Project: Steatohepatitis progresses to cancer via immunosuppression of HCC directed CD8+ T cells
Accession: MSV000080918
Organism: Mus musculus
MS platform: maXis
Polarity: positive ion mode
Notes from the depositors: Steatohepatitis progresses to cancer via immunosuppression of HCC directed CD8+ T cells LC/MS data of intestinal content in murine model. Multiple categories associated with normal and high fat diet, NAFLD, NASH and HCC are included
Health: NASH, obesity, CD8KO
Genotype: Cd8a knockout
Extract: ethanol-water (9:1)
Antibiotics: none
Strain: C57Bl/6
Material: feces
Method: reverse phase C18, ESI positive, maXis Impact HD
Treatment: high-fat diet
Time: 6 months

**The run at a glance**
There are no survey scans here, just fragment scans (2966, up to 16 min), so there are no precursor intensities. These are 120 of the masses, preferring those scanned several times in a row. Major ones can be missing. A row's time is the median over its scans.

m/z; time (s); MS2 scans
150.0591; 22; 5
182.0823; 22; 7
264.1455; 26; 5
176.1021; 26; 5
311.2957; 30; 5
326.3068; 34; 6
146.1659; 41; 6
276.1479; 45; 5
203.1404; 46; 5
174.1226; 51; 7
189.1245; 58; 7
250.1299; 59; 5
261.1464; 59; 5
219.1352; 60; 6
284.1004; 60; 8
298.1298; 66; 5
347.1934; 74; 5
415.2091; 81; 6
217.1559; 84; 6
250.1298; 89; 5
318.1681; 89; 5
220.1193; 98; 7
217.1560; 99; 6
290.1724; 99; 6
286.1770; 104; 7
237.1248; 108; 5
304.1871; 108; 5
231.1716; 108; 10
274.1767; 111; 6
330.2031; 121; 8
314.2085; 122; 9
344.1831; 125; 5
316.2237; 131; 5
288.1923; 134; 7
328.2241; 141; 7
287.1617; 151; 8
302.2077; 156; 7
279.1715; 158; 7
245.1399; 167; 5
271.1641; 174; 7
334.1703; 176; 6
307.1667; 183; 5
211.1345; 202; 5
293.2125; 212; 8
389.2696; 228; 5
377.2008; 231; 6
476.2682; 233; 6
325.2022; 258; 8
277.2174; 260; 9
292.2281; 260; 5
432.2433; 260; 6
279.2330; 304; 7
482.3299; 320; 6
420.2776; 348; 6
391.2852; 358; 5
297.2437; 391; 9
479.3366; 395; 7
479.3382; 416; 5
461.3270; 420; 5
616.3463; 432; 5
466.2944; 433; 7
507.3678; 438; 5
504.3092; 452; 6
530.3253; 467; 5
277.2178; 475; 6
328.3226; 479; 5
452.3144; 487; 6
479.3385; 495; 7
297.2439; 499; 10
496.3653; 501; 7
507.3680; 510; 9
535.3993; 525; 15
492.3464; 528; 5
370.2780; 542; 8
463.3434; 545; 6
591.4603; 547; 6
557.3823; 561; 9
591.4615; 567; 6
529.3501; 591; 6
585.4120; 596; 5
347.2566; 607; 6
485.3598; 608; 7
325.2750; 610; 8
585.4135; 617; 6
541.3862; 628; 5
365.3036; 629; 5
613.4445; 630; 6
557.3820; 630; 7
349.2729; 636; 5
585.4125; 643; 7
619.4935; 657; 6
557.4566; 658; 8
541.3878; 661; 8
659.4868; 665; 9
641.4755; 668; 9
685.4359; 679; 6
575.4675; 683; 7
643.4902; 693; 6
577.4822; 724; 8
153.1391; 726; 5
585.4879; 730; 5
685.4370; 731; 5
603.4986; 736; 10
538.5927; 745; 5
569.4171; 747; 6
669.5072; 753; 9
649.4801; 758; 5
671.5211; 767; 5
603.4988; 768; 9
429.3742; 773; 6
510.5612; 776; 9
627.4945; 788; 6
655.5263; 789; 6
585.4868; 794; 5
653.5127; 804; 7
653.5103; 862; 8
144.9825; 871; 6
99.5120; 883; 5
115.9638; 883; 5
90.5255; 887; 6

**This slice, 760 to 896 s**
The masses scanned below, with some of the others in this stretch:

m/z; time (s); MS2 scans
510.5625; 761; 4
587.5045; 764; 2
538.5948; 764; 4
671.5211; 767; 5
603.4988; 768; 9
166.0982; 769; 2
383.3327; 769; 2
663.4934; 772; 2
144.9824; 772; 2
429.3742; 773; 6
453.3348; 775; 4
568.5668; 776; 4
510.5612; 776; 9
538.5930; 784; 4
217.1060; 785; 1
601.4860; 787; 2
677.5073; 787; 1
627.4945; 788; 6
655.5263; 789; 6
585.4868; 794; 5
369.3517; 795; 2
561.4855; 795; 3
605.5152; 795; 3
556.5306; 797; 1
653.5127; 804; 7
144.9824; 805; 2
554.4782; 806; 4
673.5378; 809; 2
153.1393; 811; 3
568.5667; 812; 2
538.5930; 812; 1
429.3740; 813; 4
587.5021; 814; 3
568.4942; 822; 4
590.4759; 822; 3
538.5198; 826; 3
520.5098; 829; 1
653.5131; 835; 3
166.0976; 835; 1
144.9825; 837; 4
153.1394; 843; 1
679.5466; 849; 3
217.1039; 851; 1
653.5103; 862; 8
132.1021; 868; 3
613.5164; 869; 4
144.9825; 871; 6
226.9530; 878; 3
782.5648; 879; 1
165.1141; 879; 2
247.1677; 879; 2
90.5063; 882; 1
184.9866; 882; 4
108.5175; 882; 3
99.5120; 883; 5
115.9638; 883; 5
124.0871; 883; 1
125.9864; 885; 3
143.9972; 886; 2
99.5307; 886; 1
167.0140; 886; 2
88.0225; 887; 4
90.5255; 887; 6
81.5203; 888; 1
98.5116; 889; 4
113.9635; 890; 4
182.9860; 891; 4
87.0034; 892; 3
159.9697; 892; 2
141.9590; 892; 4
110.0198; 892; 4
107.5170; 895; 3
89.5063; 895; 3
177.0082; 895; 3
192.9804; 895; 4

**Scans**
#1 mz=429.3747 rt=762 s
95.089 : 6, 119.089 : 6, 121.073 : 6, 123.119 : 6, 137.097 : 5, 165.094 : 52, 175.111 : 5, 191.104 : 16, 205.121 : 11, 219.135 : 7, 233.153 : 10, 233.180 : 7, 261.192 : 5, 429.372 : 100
Ion formula probably C29H49O2+.

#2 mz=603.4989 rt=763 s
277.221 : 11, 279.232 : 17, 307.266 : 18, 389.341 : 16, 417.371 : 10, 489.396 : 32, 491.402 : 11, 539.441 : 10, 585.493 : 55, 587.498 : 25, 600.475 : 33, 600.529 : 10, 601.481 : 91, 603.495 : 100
Ion formula probably C38H67O5+.

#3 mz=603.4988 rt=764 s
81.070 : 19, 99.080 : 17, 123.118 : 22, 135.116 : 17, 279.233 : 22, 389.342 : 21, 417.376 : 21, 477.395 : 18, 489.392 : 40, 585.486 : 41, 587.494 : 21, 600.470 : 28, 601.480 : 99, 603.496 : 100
Ion formula probably C38H67O5+. Confidence 0.84.
Peaks: 81.070 = C6H9+; 99.080 = C6H11O+; 123.118 = C9H15+; 135.116 = C10H15+; 279.233 = C18H31O2+; 389.342 = C26H45O2+; 417.376 = C28H49O2+ loss of C10H18O3; 477.395 = C30H53O4+ loss of C8H14O; 489.392 = C31H53O4+ loss of C7H14O; 585.486 = C38H65O4+ loss of H2O; 603.496 = precursor

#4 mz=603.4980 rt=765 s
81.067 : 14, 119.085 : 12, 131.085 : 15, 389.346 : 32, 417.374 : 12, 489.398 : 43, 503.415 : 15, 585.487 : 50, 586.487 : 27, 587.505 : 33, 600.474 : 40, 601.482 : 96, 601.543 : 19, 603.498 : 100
Ion formula probably C38H67O5+.

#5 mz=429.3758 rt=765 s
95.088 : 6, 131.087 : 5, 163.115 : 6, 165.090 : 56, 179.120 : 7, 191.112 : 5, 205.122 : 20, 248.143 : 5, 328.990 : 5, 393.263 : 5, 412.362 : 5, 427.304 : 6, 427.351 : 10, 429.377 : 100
Ion formula probably C29H49O2+. Confidence 0.58.
Peaks: 165.090 = C10H13O2+; 205.122 = C13H17O2+; 429.377 = precursor

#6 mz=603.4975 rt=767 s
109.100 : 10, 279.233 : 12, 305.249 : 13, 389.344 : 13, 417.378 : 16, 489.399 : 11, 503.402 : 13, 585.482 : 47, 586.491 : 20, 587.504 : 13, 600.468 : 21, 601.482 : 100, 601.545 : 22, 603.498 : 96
Ion formula probably C38H67O5+.

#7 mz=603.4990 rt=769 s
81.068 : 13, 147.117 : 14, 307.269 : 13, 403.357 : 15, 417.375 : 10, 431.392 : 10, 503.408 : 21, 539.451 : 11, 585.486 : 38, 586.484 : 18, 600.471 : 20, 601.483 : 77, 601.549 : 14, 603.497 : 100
Ion formula probably C38H67O5+.

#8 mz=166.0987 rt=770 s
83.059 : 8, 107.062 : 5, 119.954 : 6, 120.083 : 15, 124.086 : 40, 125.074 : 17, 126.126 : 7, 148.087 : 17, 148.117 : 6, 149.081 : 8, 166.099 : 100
Ion formula probably C8H12N3O+. A better scan would help confirm this. Confidence 0.89.
Peaks: 83.059 = C4H7N2+ loss of C4H5NO; 124.086 = C6H10N3+ loss of C2H2O; 148.087 = C8H10N3+ loss of H2O; 166.099 = precursor

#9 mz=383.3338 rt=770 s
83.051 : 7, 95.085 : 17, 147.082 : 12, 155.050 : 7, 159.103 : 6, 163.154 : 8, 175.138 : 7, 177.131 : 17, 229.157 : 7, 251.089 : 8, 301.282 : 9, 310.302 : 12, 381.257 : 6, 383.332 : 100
Ion formula probably C27H43O+. A better scan would help confirm this.

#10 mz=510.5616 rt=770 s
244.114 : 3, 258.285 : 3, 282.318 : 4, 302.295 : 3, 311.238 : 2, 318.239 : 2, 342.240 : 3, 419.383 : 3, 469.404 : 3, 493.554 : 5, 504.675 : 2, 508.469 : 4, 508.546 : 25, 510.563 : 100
Tentative formulas, best first: C34H72NO+, score 0.27.

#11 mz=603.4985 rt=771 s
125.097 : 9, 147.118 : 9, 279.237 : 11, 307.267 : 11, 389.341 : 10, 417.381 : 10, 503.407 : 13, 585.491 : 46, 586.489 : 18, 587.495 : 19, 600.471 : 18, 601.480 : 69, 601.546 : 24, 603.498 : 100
Ion formula probably C38H67O5+.

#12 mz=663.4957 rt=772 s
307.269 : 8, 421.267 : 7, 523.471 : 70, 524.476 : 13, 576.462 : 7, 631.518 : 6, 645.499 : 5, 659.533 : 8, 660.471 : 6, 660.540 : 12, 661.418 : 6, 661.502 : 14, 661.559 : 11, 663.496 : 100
Likely formula C36H71O8P ([M+H]+, ion C36H72O8P+). Confidence 0.83. Likely class: Glycerophospholipids.
Candidates for C36H71O8P [M+H]+, with the chance of each: CCCCCCCCCCCCCCC(=O)OCC(COP(=O)(O)OCCC)OC(=O)CCCCCCCCCCCCCC (0.20); CCCCCCCCCCCCCCCC(=O)OCC(COP(=O)(O)OCCC)OC(=O)CCCCCCCCCCCCC (0.14); CCCCCCCCCCCCCCCC(=O)OC(COC(=O)CCCCCCCCCCCCCC)COP(=O)(O)OCC (0.03); other (0.63)
Peaks: 421.267 = C21H42O6P+; 523.471 = C33H63O4+ loss of C3H9O4P; 663.496 = precursor

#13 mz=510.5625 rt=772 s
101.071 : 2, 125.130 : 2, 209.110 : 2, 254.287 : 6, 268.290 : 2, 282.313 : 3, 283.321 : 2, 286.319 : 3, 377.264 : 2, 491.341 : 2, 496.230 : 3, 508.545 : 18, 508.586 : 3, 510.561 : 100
Composition C34H72NO+; not identified further. A better scan would help confirm this.

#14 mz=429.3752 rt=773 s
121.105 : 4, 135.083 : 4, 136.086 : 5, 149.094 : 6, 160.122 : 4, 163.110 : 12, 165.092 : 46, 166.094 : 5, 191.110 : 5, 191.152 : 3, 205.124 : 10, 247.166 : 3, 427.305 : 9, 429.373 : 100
Ion formula probably C29H49O2+. Confidence 0.63.
Peaks: 163.110 = C11H15O+; 165.092 = C10H13O2+; 205.124 = C13H17O2+; 429.373 = precursor

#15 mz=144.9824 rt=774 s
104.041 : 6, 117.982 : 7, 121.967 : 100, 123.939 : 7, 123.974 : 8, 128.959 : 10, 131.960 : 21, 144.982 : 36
Ion formula probably C5H2N2NaS+. A better scan would help confirm this. Some main peaks are unassigned, so the spectrum may be mixed.

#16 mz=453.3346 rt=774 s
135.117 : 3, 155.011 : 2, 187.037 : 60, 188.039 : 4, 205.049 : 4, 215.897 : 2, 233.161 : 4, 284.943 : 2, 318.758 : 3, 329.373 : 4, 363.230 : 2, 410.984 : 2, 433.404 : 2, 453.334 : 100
Ion formula probably C30H45O3+. A better scan would help confirm this. Confidence 0.75.
Peaks: 135.117 = C10H15+; 187.037 = C11H7O3+; 453.334 = precursor

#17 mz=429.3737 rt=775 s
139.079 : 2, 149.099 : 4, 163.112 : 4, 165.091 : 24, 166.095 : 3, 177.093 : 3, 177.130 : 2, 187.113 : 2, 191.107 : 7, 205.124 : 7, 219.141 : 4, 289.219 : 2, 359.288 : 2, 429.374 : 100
Composition C29H49O2+; not identified further. A better scan would help confirm this. Confidence 0.97.
Peaks: 163.112 = C11H15O+; 165.091 = C10H13O2+; 187.113 = C13H15O+; 191.107 = C12H15O2+; 205.124 = C13H17O2+; 289.219 = C19H29O2+ loss of C10H20; 429.374 = precursor

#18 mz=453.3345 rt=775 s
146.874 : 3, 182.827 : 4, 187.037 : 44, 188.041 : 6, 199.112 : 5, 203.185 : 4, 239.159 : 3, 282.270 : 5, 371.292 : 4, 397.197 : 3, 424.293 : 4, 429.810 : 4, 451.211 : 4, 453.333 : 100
Ion formula probably C30H45O3+. A better scan would help confirm this. Confidence 0.75.
Peaks: 187.037 = C11H7O3+; 199.112 = C14H15O+; 371.292 = C25H39O2+ loss of C5H6O; 453.333 = precursor

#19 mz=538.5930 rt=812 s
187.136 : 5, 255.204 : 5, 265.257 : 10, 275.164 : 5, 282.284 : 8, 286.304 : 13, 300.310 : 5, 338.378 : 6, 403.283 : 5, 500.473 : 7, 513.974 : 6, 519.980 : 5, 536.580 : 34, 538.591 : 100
Ion formula probably C36H76NO+.

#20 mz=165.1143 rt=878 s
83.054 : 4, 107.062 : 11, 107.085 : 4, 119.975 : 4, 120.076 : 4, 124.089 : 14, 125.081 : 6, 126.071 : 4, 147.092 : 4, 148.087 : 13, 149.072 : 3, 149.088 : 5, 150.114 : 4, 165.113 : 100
Composition C8H13N4+; not identified further. A better scan would help confirm this.

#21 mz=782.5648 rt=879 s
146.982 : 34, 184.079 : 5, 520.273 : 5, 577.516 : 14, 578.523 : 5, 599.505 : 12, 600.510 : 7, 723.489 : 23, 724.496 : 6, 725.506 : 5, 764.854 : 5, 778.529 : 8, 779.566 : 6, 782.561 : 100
Likely formula C42H82NO8P ([M+Na]+, ion C42H82NNaO8P+). Confidence 0.75. Likely class: Glycerophospholipids.
Peaks: 146.982 = C2H5NaO4P+; 723.489 = C39H73NaO8P+ loss of C3H9N; 725.506 = C39H75NaO8P+ loss of C3H7N; 782.561 = precursor

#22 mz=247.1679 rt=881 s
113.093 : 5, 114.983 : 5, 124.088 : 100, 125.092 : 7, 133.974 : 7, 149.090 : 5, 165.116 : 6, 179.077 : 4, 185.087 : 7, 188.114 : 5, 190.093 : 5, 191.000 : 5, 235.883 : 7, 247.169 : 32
Ion formula probably C16H23O2+. Confidence 0.64.

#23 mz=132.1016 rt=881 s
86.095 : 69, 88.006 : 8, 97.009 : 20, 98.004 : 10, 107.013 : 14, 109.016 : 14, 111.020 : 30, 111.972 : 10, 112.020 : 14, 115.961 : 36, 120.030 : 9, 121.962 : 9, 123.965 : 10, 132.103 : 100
Likely formula C6H13NO2 ([M+H]+, ion C6H14NO2+).

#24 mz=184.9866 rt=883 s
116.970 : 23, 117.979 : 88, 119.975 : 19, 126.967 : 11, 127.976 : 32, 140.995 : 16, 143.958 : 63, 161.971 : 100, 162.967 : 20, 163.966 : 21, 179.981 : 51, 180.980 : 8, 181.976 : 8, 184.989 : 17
Likely inorganic or metal-containing ion. Confidence 0.80.

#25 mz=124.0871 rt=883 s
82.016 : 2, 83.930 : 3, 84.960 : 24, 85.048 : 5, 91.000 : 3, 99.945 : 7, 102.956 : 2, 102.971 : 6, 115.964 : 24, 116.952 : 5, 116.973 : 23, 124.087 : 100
Likely inorganic or metal-containing ion. Confidence 0.80.

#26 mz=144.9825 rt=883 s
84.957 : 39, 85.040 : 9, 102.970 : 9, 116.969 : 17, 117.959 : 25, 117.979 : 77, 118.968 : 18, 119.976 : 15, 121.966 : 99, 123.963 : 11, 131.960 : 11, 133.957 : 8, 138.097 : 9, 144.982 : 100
Likely inorganic or metal-containing ion. Confidence 0.80.

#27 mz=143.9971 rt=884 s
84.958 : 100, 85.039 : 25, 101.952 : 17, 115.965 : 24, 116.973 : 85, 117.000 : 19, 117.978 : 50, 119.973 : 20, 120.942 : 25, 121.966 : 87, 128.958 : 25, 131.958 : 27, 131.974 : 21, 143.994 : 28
Likely inorganic or metal-containing ion. A better scan would help confirm this. Confidence 0.78.

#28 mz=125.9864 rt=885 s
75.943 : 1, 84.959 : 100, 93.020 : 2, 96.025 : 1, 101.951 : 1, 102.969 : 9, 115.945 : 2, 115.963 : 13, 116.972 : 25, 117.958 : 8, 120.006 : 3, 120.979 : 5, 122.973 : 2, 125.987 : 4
Likely inorganic or metal-containing ion. Confidence 0.80.

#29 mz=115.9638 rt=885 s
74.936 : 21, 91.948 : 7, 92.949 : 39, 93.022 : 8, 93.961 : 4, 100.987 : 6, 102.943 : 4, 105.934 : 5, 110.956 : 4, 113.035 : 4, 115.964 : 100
Likely inorganic or metal-containing ion. Confidence 0.80.

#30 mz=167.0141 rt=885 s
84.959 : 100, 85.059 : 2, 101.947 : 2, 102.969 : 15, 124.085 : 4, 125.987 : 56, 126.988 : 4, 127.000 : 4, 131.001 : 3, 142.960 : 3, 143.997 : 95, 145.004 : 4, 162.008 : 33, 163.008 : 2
Probably not a sample metabolite as such: manganese adduct ion, MnC6H10NO+. Confidence 0.63.

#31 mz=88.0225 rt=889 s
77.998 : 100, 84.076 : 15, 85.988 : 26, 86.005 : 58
Composition C3H6NS+; not identified further. A better scan would help confirm this.

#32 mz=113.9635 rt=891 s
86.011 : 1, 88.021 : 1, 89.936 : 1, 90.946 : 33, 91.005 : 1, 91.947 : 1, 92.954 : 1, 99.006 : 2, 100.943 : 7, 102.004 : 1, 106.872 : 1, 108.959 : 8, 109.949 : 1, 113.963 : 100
Likely inorganic or metal-containing ion. Confidence 0.80.

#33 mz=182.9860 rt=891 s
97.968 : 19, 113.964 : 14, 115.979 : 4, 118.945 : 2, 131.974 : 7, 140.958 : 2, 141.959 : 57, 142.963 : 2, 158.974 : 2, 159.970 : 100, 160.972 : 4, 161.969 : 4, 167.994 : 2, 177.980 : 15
Likely inorganic or metal-containing ion. Confidence 0.80.

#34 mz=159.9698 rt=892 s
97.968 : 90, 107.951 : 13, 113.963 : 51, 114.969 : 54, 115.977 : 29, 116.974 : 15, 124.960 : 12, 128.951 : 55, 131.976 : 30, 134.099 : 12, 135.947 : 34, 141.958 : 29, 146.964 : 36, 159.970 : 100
Likely inorganic or metal-containing ion. Confidence 0.80.

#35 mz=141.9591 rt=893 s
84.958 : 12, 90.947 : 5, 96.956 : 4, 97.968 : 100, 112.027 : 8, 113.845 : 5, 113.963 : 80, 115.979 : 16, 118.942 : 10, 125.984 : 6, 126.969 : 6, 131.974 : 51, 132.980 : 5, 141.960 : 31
Likely inorganic or metal-containing ion. Confidence 0.80.

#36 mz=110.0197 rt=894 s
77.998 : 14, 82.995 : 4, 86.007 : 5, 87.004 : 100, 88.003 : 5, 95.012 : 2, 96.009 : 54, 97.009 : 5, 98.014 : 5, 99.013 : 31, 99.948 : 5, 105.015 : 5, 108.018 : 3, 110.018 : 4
Likely inorganic or metal-containing ion. Confidence 0.81.

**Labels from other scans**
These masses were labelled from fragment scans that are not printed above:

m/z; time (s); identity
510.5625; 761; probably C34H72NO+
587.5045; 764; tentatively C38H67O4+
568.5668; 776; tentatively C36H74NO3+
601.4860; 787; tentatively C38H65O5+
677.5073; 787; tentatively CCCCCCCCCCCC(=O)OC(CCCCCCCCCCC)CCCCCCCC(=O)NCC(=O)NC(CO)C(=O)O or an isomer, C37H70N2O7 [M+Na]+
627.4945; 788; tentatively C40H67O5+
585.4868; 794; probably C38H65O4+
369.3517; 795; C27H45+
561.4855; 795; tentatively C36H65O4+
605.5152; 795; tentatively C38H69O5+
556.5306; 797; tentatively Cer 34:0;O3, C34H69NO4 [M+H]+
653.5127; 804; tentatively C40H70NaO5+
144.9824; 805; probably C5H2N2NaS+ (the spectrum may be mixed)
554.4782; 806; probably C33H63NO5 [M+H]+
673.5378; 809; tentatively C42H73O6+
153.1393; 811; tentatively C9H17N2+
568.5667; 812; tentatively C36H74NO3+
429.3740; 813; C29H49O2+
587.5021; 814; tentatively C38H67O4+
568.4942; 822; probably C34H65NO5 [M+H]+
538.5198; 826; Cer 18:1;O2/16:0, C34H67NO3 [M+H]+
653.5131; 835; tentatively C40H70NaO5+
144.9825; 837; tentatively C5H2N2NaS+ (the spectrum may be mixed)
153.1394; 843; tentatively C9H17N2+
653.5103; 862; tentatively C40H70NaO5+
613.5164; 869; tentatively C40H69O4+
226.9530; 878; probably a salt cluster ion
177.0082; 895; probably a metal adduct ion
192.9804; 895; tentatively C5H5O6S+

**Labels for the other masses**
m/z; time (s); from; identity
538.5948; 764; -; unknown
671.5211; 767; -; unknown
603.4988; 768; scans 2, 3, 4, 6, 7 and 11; tentatively C38H67O5+
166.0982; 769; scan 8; tentatively C8H12N3O+
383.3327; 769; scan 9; tentatively C27H43O+
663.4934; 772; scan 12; probably C36H71O8P [M+H]+
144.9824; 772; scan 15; tentatively C5H2N2NaS+ (the spectrum may be mixed)
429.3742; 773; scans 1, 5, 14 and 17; tentatively C29H49O2+
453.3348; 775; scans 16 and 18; tentatively C30H45O3+
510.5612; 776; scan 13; probably C34H72NO+
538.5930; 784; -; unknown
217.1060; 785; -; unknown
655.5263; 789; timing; probably [M+H]+ of the molecule that gives 677.5073 (C37H70N2O7)
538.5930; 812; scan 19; tentatively C36H76NO+
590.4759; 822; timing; probably [M+Na]+ of the molecule that gives 568.4942 (C34H65NO5)
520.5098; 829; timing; probably [M+H-H2O]+ of the molecule that gives 538.5198 (Cer 18:1;O2/16:0)
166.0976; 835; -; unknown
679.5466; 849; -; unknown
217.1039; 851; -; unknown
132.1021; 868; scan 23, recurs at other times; probably C6H13NO2 [M+H]+ (perhaps background, or a peak's tail)
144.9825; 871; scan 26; probably an inorganic or metal-containing ion
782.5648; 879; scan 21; probably C42H82NO8P [M+Na]+
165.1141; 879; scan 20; probably C8H13N4+
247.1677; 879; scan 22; tentatively C16H23O2+
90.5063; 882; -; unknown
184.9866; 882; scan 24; probably an inorganic or metal-containing ion
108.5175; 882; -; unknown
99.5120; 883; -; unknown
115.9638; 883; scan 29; probably an inorganic or metal-containing ion
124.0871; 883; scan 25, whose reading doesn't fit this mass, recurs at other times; unknown (perhaps background, or a peak's tail)
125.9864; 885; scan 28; probably an inorganic or metal-containing ion
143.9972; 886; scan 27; probably an inorganic or metal-containing ion
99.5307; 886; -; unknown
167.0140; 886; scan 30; probably a manganese adduct ion
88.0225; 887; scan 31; probably C3H6NS+
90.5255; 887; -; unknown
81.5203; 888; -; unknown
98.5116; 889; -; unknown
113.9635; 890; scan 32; probably an inorganic or metal-containing ion
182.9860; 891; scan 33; probably an inorganic or metal-containing ion
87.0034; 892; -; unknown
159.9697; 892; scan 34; probably an inorganic or metal-containing ion
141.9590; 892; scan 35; probably an inorganic or metal-containing ion
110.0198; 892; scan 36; probably an inorganic or metal-containing ion
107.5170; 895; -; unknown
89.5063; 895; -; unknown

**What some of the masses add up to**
- At 787 s, 2 masses probably come from one molecule, tentatively CCCCCCCCCCCC(=O)OC(CCCCCCCCCCC)CCCCCCCC(=O)NCC(=O)NC(CO)C(=O)O or an isomer (C37H70N2O7): 677.5073 [M+Na]+ and 655.5263 [M+H]+.
- At 822 s, 2 masses probably come from one molecule, C34H65NO5: 568.4942 [M+H]+ and 590.4759 [M+Na]+.
- At 826 s, 2 masses probably come from one molecule, Cer 18:1;O2/16:0 (C34H67NO3): 538.5198 [M+H]+ and 520.5098 [M+H-H2O]+.